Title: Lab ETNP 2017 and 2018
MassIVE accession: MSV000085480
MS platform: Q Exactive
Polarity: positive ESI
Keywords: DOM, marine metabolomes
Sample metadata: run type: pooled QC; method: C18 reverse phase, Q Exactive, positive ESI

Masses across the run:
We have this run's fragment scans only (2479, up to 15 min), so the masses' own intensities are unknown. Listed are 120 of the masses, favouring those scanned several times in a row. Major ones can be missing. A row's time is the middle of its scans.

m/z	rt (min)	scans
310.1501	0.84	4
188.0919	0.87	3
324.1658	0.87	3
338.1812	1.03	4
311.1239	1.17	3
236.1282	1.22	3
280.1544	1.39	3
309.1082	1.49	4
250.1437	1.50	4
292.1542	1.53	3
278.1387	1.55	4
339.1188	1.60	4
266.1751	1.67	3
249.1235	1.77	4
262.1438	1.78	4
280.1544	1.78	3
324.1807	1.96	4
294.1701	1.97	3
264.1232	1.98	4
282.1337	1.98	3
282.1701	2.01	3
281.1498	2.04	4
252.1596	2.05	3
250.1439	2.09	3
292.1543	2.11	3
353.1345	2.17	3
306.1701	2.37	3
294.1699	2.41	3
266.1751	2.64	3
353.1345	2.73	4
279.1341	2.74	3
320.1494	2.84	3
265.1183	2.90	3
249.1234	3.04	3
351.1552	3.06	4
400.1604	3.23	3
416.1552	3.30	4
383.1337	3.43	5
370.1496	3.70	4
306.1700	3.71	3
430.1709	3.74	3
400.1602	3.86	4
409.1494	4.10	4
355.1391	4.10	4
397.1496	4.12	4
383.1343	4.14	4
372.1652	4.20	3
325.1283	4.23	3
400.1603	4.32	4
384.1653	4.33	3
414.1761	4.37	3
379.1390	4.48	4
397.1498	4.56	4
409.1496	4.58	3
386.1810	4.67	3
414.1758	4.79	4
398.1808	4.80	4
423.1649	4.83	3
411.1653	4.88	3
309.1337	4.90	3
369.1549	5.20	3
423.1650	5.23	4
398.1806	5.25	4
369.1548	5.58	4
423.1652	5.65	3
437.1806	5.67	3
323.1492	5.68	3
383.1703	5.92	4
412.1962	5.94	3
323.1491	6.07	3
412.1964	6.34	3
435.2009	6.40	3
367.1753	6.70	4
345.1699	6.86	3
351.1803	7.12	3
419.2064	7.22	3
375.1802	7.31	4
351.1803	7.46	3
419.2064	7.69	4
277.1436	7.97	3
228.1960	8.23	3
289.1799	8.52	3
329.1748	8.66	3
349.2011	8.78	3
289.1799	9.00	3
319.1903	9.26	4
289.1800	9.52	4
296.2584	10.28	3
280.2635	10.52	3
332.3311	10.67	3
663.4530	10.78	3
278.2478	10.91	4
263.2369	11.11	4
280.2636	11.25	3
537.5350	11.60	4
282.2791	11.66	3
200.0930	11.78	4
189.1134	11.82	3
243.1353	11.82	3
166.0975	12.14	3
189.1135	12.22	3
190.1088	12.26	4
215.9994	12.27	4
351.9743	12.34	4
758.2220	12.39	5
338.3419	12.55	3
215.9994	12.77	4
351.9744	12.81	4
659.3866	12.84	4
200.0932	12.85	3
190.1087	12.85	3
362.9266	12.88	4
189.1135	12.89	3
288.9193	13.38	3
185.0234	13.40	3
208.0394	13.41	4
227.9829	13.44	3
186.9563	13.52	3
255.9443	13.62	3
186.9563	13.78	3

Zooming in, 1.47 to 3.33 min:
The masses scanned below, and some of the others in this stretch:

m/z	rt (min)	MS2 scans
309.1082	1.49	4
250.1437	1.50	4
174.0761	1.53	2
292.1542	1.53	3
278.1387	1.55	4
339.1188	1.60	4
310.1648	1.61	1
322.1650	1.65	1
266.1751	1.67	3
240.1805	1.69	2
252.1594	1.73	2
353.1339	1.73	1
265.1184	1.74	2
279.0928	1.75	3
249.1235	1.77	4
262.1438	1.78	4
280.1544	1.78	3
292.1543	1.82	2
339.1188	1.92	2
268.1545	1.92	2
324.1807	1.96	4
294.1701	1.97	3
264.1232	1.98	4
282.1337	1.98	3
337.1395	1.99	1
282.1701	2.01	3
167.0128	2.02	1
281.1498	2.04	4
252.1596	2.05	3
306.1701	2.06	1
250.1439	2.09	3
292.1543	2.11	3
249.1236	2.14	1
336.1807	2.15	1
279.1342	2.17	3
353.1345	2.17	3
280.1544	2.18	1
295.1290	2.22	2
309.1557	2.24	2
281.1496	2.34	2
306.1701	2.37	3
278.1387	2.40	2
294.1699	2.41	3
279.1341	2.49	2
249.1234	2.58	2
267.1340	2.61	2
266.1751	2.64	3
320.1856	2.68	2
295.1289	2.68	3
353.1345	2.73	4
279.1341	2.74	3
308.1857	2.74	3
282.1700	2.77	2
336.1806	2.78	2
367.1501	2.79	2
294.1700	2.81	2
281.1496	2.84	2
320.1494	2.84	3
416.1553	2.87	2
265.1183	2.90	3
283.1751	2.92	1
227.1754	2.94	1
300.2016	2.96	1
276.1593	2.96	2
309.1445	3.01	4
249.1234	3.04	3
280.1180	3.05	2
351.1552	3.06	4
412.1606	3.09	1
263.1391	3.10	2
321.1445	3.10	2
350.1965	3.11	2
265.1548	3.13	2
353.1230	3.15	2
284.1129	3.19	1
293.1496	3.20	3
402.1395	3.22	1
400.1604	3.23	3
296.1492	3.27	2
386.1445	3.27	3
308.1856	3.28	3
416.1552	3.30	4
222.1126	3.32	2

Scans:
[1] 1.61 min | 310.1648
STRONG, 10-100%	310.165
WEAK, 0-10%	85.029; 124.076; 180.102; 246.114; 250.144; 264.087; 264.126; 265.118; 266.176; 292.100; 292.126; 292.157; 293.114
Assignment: Tentative composition C16H24NO5+. This scan alone may not settle the call.

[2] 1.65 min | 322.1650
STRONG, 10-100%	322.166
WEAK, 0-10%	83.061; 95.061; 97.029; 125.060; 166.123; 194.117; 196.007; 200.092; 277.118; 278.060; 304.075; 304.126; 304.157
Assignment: The ion is C17H24NO5+. This scan alone may not settle the call.

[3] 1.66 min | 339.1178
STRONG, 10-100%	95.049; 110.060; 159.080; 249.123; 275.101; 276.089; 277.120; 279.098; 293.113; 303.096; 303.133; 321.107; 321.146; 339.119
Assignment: C15H19N2O7+; most likely C15H18N2O7 as [M+H]+. No structure assigned. Estimated probability 0.85.
Fragment ions: m/z 95.049 C6H7O+; m/z 110.060 C6H8NO+; m/z 159.080 C11H11O+ loss of C4H8N2O6; m/z 249.123 C13H17N2O3+ loss of C2H2O4; m/z 279.098 C13H15N2O5+ loss of C2H4O2; m/z 293.113 C14H17N2O5+ loss of CH2O2; m/z 321.107 C15H17N2O6+ loss of H2O; m/z 339.119 precursor

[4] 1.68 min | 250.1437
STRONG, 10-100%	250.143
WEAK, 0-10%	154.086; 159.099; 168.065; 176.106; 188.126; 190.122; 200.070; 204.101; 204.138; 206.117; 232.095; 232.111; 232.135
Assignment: Tentative composition C14H20NO3+.

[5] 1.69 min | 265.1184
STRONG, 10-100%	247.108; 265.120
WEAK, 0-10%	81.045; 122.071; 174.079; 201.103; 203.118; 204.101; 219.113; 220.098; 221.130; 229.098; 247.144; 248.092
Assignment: Mass differences fit H2O to 247.108, 2 H2O to 229.098, CO2 to 221.130, CH2O2 to 219.113. Candidate ion formulas, none certain: C13H17N2O4+, score 0.96. The first would be C13H16N2O4 as [M+H]+. Assuming C13H17N2O4+: peaks explained: 248.092 C13H14NO4+, 247.108 C13H15N2O3+, 229.098 C13H13N2O2+, 220.098 C12H14NO3+, 219.113 C12H15N2O2+, 204.101 C12H14NO2+, 203.118 C12H15N2O+, 201.103 C12H13N2O+, 81.045 C4H5N2+. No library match.

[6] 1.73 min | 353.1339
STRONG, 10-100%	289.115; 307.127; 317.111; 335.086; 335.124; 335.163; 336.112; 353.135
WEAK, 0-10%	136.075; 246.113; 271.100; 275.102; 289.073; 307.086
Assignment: Tentative composition C16H21N2O7+. Estimated probability 0.60.
Fragment ions: m/z 136.075 C8H10NO+; m/z 246.113 C14H16NO3+ loss of C2H5NO4; m/z 275.102 C14H15N2O4+ loss of C2H6O3; m/z 335.124 C16H19N2O6+ loss of H2O; m/z 353.135 precursor

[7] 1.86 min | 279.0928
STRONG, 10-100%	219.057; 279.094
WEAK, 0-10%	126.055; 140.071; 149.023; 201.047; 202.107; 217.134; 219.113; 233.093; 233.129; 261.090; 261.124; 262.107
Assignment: Tentative composition C18H16OP+.

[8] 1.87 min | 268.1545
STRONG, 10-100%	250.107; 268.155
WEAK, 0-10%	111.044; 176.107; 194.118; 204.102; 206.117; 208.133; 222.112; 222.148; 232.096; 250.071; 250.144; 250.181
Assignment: The ion is C14H22NO4+.

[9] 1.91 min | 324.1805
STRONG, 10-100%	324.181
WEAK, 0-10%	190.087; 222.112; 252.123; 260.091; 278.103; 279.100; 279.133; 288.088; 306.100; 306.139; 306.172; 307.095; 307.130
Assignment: Tentative composition C17H26NO5+. This scan alone may not settle the call.

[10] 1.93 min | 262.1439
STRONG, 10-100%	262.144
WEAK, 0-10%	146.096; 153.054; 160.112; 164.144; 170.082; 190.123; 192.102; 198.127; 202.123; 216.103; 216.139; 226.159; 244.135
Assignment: The ion is C15H20NO3+. Estimated probability 0.95.
Fragment ions: m/z 146.096 C10H12N+ loss of C5H8O3; m/z 153.054 C8H9O3+ loss of C7H11N; m/z 160.112 C11H14N+ loss of C4H6O3; m/z 164.144 C11H18N+ loss of C4H2O3; m/z 170.082 C8H12NO3+ loss of C7H8; m/z 190.123 C12H16NO+ loss of C3H4O2; m/z 192.102 C11H14NO2+ loss of C4H6O; m/z 198.127 C14H16N+ loss of CH2O2 + H2O; m/z 202.123 C13H16NO+ loss of C2H4O2; m/z 216.103 C13H14NO2+ loss of C2H6O; m/z 216.139 C14H18NO+ loss of CH2O2; m/z 262.144 precursor
Possible structures for C15H19NO3 [M+H]+ (probability): Ximoprofen, CC(C(=O)O)c1ccc(C2CCCC(=NO)C2)cc1: 17%; something else: 83%

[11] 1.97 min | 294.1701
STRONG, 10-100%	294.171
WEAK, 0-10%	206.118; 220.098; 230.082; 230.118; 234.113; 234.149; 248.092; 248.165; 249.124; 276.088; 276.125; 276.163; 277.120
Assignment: The ion is C16H24NO4+. This scan alone may not settle the call. Estimated probability 0.95.
Fragment ions: m/z 206.118 C12H16NO2+ loss of C4H8O2; m/z 220.098 C12H14NO3+ loss of C4H10O; m/z 230.118 C14H16NO2+; m/z 234.113 C13H16NO3+ loss of C3H8O; m/z 234.149 C14H20NO2+ loss of C2H4O2; m/z 248.165 C15H22NO2+ loss of CH2O2; m/z 294.171 precursor

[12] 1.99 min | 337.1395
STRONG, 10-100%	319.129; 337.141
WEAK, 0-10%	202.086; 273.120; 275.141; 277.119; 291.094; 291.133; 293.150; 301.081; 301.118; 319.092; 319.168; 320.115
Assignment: Tentative composition C16H21N2O6+. Estimated probability 0.85.
Fragment ions: m/z 202.086 C12H12NO2+ loss of C4H9NO4; m/z 273.120 C12H19NO6+•; m/z 277.119 C14H17N2O4+ loss of C2H4O2; m/z 291.133 C15H19N2O4+ loss of CH2O2; m/z 293.150 C15H21N2O4+ loss of CO2; m/z 301.118 C16H17N2O4+ loss of 2 H2O; m/z 319.129 C16H19N2O5+ loss of H2O; m/z 337.141 precursor

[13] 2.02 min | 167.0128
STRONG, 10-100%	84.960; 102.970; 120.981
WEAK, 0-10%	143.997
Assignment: Likely inorganic or metal-containing ion. Estimated probability 0.80.

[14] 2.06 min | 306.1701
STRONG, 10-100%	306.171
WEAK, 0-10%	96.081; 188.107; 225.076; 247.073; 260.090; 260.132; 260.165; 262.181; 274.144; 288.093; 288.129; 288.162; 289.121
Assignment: Tentative composition C17H24NO4+.

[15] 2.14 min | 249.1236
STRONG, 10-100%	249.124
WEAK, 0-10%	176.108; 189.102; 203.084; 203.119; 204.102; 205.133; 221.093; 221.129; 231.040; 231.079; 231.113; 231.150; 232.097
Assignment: Tentative composition C13H17N2O3+. Estimated probability 0.85.
Fragment ions: m/z 176.108 C11H14NO+ loss of C2H3NO2; m/z 189.102 C11H13N2O+ loss of C2H4O2; m/z 203.119 C12H15N2O+ loss of CH2O2; m/z 204.102 C12H14NO2+ loss of CH3NO; m/z 205.133 C12H17N2O+ loss of CO2; m/z 221.093 C11H13N2O3+ loss of C2H4; m/z 221.129 C12H17N2O2+ loss of CO; m/z 231.113 C13H15N2O2+ loss of H2O; m/z 232.097 C13H14NO3+ loss of NH3; m/z 249.124 precursor

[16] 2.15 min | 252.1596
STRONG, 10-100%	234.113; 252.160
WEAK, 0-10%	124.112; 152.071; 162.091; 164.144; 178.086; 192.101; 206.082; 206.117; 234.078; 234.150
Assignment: Tentative composition C14H22NO3+.

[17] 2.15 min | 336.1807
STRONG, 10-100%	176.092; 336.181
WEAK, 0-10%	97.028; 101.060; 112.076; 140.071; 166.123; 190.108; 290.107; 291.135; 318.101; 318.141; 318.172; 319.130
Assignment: Tentative composition C18H26NO5+. This scan alone may not settle the call. Estimated probability 0.80.
Fragment ions: m/z 97.028 C5H5O2+; m/z 101.060 C5H9O2+; m/z 112.076 C6H10NO+; m/z 140.071 C7H10NO2+ loss of C11H16O3; m/z 166.123 C10H16NO+ loss of C8H10O4; m/z 176.092 C7H14NO4+ loss of C11H12O; m/z 190.108 C8H16NO4+ loss of C10H10O; m/z 336.181 precursor

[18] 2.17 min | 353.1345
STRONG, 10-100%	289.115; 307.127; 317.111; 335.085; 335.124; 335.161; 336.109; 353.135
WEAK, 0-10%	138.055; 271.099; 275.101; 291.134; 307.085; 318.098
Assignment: The ion is C16H21N2O7+. This scan alone may not settle the call.

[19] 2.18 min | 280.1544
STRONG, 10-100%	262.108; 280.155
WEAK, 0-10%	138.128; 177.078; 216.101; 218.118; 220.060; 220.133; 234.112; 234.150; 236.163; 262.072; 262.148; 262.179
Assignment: Tentative composition C15H22NO4+.

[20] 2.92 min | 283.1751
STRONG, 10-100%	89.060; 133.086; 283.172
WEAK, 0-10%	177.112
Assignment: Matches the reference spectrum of Hexaethylene glycol. Formula C12H26O7, ion [M+H]+, structure OCCOCCOCCOCCOCCOCCO. Isomers are not excluded. Compound class: Organic oxygen compounds / Organooxygen compounds.
Fragment ions: m/z 89.060 C4H9O2+ (*CCOCCO); m/z 133.086 C6H13O3+ (*CCOCCOCCO); m/z 177.112 C8H17O4+ (*CCOCCOCCOCCO); m/z 283.172 precursor

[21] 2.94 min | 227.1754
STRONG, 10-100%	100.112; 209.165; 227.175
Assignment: The ion is C12H23N2O2+. Estimated probability 1.00.
Fragment ions: m/z 100.112 C6H14N+ loss of C6H9NO2; m/z 209.165 C12H21N2O+ loss of H2O; m/z 227.175 precursor

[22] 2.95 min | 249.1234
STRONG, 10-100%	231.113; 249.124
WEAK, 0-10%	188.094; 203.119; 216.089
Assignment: C13H17N2O3+; most likely C13H16N2O3 as [M+H]+. No structure assigned. Estimated probability 0.90.
Fragment ions: m/z 203.119 C12H15N2O+ loss of CH2O2; m/z 231.113 C13H15N2O2+ loss of H2O; m/z 249.124 precursor
Possible structures for C13H16N2O3 [M+H]+ (probability): Cc1c(N)c(O)c2c(C)c3n(c2c1O)CCC3O: 5%; Cc1c(CO)c2c(n1C)C(=O)C=C(N(C)C)C2=O: 5%; CC1=C(N2CC2)C(=O)C(CCO)=C(N2CC2)C1=O: 3%; something else: 87%

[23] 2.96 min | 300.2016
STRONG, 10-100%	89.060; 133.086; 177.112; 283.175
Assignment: Elutes with scan 20, and together they fit one molecule, C12H26O7, as [M+H]+ there and [M+NH4]+ here. C12H26O7, seen as [M+NH4]+; assigned to Hexaethylene glycol, OCCOCCOCCOCCOCCOCCO. Estimated probability 0.95. Likely class: Organooxygen compounds.
Fragment ions: m/z 89.060 C4H9O2+ (*CCOCCO); m/z 133.086 C6H13O3+ (*CCOCCOCCO); m/z 283.175 C12H27O7+ loss of NH3
Possible structures for C12H26O7 [M+NH4]+ (probability): Hexaethylene glycol, OCCOCCOCCOCCOCCOCCO: 95%; something else: 5%

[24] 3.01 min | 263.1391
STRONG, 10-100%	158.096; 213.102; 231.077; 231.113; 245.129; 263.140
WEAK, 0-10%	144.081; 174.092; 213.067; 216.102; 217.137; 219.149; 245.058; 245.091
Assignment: The ion is C14H19N2O3+. Estimated probability 0.99.
Fragment ions: m/z 144.081 C10H10N+ loss of C4H9NO3; m/z 158.096 C11H12N+ loss of C3H7NO3; m/z 174.092 C11H12NO+ loss of C3H7NO2; m/z 213.102 C13H13N2O+; m/z 216.102 C13H14NO2+ loss of CH5NO; m/z 219.149 C13H19N2O+ loss of CO2; m/z 231.113 C13H15N2O2+ loss of CH4O; m/z 245.129 C14H17N2O2+ loss of H2O; m/z 263.140 precursor

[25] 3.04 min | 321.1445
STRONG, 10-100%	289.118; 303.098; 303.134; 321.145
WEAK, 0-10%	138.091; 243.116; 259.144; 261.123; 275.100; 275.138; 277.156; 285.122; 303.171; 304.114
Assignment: The ion is C16H21N2O5+. Estimated probability 1.00.
Fragment ions: m/z 138.091 C8H12NO+ loss of C8H9NO4; m/z 259.144 C15H19N2O2+ loss of CH2O3; m/z 261.123 C14H17N2O3+ loss of C2H4O2; m/z 277.156 C15H21N2O3+ loss of CO2; m/z 289.118 C15H17N2O4+ loss of CH4O; m/z 303.134 C16H19N2O4+ loss of H2O; m/z 321.145 precursor

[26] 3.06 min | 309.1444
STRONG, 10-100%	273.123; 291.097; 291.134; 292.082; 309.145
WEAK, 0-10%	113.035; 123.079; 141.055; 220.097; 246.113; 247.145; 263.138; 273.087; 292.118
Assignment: The ion is C15H21N2O5+. Estimated probability 0.99.
Fragment ions: m/z 113.035 C4H5N2O2+ loss of C11H16O3; m/z 141.055 C7H9O3+ loss of C8H12N2O2; m/z 220.097 C12H14NO3+ loss of C3H7NO2; m/z 246.113 C14H16NO3+ loss of CH5NO2; m/z 247.145 C14H19N2O2+ loss of CH2O3; m/z 273.123 C15H17N2O3+ loss of 2 H2O; m/z 291.134 C15H19N2O4+ loss of H2O; m/z 292.118 C15H18NO5+ loss of NH3; m/z 309.145 precursor

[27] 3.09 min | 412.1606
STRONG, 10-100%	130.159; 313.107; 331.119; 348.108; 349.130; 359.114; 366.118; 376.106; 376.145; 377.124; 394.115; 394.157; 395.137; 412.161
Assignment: The ion is C19H26NO9+. Estimated probability 0.99.
Fragment ions: m/z 313.107 C18H17O5+; m/z 331.119 C18H19O6+; m/z 348.108 C17H18NO7+; m/z 359.114 C19H19O7+ loss of 2 H2O + NH3; m/z 366.118 C17H20NO8+ loss of C2H6O; m/z 377.124 C19H21O8+ loss of H2O + NH3; m/z 412.161 precursor

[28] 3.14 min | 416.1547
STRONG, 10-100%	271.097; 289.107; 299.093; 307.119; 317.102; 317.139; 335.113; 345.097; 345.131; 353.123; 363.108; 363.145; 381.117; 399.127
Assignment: C18H26NO10+; most likely C18H22O10 as [M+NH4]+. No structure assigned. Estimated probability 0.97.
Fragment ions: m/z 271.097 C16H15O4+; m/z 289.107 C16H17O5+; m/z 307.119 C16H19O6+ loss of C2H7NO4; m/z 317.102 C17H17O6+; m/z 335.113 C17H19O7+; m/z 345.097 C18H17O7+; m/z 353.123 C17H21O8+ loss of CH5NO2; m/z 363.108 C18H19O8+ loss of 2 H2O + NH3; m/z 381.117 C18H21O9+ loss of H2O + NH3

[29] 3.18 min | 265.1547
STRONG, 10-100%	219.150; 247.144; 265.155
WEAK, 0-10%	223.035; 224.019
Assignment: The ion is C14H21N2O3+. Estimated probability 1.00.
Fragment ions: m/z 219.150 C13H19N2O+ loss of CH2O2; m/z 247.144 C14H19N2O2+ loss of H2O; m/z 265.155 precursor

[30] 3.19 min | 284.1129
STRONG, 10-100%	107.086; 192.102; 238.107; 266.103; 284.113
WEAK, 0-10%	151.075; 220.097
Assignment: C13H18NO6+; most likely C13H17NO6 as [M+H]+. No structure assigned. Estimated probability 0.95.
Fragment ions: m/z 107.086 C8H11+ loss of C5H7NO6; m/z 151.075 C9H11O2+ loss of C4H7NO4; m/z 192.102 C11H14NO2+ loss of C2H4O4; m/z 220.097 C12H14NO3+ loss of CH2O2 + H2O; m/z 238.107 C12H16NO4+ loss of CH2O2; m/z 266.103 C13H16NO5+ loss of H2O; m/z 284.113 precursor

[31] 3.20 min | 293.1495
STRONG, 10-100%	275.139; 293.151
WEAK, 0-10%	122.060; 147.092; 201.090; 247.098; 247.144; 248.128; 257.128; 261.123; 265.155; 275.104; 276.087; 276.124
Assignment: The ion is C15H21N2O4+. Estimated probability 1.00.
Fragment ions: m/z 122.060 C7H8NO+ loss of C8H13NO3; m/z 147.092 C9H11N2+ loss of C6H10O4; m/z 247.144 C14H19N2O2+ loss of CH2O2; m/z 248.128 C14H18NO3+ loss of CH3NO; m/z 261.123 C14H17N2O3+ loss of CH4O; m/z 265.155 C14H21N2O3+ loss of CO; m/z 275.139 C15H19N2O3+ loss of H2O; m/z 276.124 C15H18NO4+ loss of NH3; m/z 293.151 precursor

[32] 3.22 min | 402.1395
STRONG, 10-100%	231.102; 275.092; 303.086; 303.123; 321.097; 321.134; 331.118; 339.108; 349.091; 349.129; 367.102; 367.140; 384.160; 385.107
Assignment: C17H24NO10+; most likely C17H20O10 as [M+NH4]+. No structure assigned. Estimated probability 0.95.
Fragment ions: m/z 231.102 C14H15O3+ loss of C3H9NO7; m/z 275.092 C15H15O5+; m/z 303.086 C16H15O6+; m/z 321.097 C16H17O7+; m/z 339.108 C16H19O8+ loss of CH5NO2; m/z 349.091 C17H17O8+ loss of 2 H2O + NH3; m/z 367.102 C17H19O9+ loss of H2O + NH3

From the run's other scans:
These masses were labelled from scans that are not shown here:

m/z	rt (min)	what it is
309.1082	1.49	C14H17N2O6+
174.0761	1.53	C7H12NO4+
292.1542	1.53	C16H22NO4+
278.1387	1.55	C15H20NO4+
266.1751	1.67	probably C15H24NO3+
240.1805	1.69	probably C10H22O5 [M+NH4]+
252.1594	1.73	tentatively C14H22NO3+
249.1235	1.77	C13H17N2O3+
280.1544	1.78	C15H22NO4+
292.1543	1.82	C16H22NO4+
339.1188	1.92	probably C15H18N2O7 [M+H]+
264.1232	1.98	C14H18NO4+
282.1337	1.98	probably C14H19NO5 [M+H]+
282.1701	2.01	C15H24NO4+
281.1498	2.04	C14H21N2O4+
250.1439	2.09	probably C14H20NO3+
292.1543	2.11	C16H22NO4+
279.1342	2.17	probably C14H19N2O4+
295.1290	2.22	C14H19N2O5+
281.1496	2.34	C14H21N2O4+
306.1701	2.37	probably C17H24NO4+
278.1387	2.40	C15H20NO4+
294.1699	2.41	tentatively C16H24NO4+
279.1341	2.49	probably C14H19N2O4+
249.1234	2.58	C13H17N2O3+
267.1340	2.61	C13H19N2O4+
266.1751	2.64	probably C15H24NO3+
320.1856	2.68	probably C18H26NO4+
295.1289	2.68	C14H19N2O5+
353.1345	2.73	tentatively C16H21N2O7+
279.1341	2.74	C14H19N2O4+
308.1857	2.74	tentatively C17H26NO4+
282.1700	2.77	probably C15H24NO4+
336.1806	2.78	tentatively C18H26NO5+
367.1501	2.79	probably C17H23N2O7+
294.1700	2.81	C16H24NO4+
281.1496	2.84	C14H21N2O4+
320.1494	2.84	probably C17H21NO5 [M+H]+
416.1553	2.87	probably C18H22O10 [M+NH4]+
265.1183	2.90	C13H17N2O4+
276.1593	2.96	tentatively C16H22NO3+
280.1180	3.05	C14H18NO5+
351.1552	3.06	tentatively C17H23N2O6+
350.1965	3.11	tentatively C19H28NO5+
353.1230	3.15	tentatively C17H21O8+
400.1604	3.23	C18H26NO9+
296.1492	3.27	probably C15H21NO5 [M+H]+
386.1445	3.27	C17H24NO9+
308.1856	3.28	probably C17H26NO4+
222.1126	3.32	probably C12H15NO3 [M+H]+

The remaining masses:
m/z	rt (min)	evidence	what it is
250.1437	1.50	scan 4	tentatively C14H20NO3+
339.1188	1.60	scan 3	probably C15H18N2O7 [M+H]+
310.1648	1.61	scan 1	tentatively C16H24NO5+
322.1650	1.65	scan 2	probably C17H24NO5+
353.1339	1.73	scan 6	tentatively C16H21N2O7+
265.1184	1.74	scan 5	unknown
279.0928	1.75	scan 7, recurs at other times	tentatively C18H16OP+ (perhaps background, or a peak's tail)
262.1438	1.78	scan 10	C15H20NO3+
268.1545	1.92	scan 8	probably C14H22NO4+
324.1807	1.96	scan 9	tentatively C17H26NO5+
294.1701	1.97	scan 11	probably C16H24NO4+
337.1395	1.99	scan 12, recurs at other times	tentatively C16H21N2O6+ (perhaps background, or a peak's tail)
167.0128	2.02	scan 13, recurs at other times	probably an inorganic or metal-containing ion (perhaps background, or a peak's tail)
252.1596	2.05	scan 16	tentatively C14H22NO3+
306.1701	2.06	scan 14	tentatively C17H24NO4+
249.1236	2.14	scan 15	tentatively C13H17N2O3+
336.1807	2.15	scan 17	tentatively C18H26NO5+
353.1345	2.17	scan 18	probably C16H21N2O7+
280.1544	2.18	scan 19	tentatively C15H22NO4+
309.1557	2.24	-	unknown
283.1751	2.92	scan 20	putatively Hexaethylene glycol, C12H26O7 [M+H]+, usually a lab contaminant
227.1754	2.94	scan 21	C12H23N2O2+
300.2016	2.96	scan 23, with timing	probably [M+NH4]+ of the molecule that gives 283.1751 (putatively Hexaethylene glycol), usually a lab contaminant
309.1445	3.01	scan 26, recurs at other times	C15H21N2O5+ (perhaps background, or a peak's tail)
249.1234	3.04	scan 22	probably C13H16N2O3 [M+H]+
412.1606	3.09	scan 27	C19H26NO9+
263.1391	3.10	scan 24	C14H19N2O3+
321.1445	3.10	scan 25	C16H21N2O5+
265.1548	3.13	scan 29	C14H21N2O3+
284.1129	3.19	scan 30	probably C13H17NO6 [M+H]+
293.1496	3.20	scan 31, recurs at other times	C15H21N2O4+ (perhaps background, or a peak's tail)
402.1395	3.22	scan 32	probably C17H20O10 [M+NH4]+
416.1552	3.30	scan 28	probably C18H22O10 [M+NH4]+

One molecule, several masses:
- At 2.92 min, 2 masses probably come from one molecule, putatively Hexaethylene glycol (C12H26O7), usually a lab contaminant: 283.1751 [M+H]+ and 300.2016 [M+NH4]+.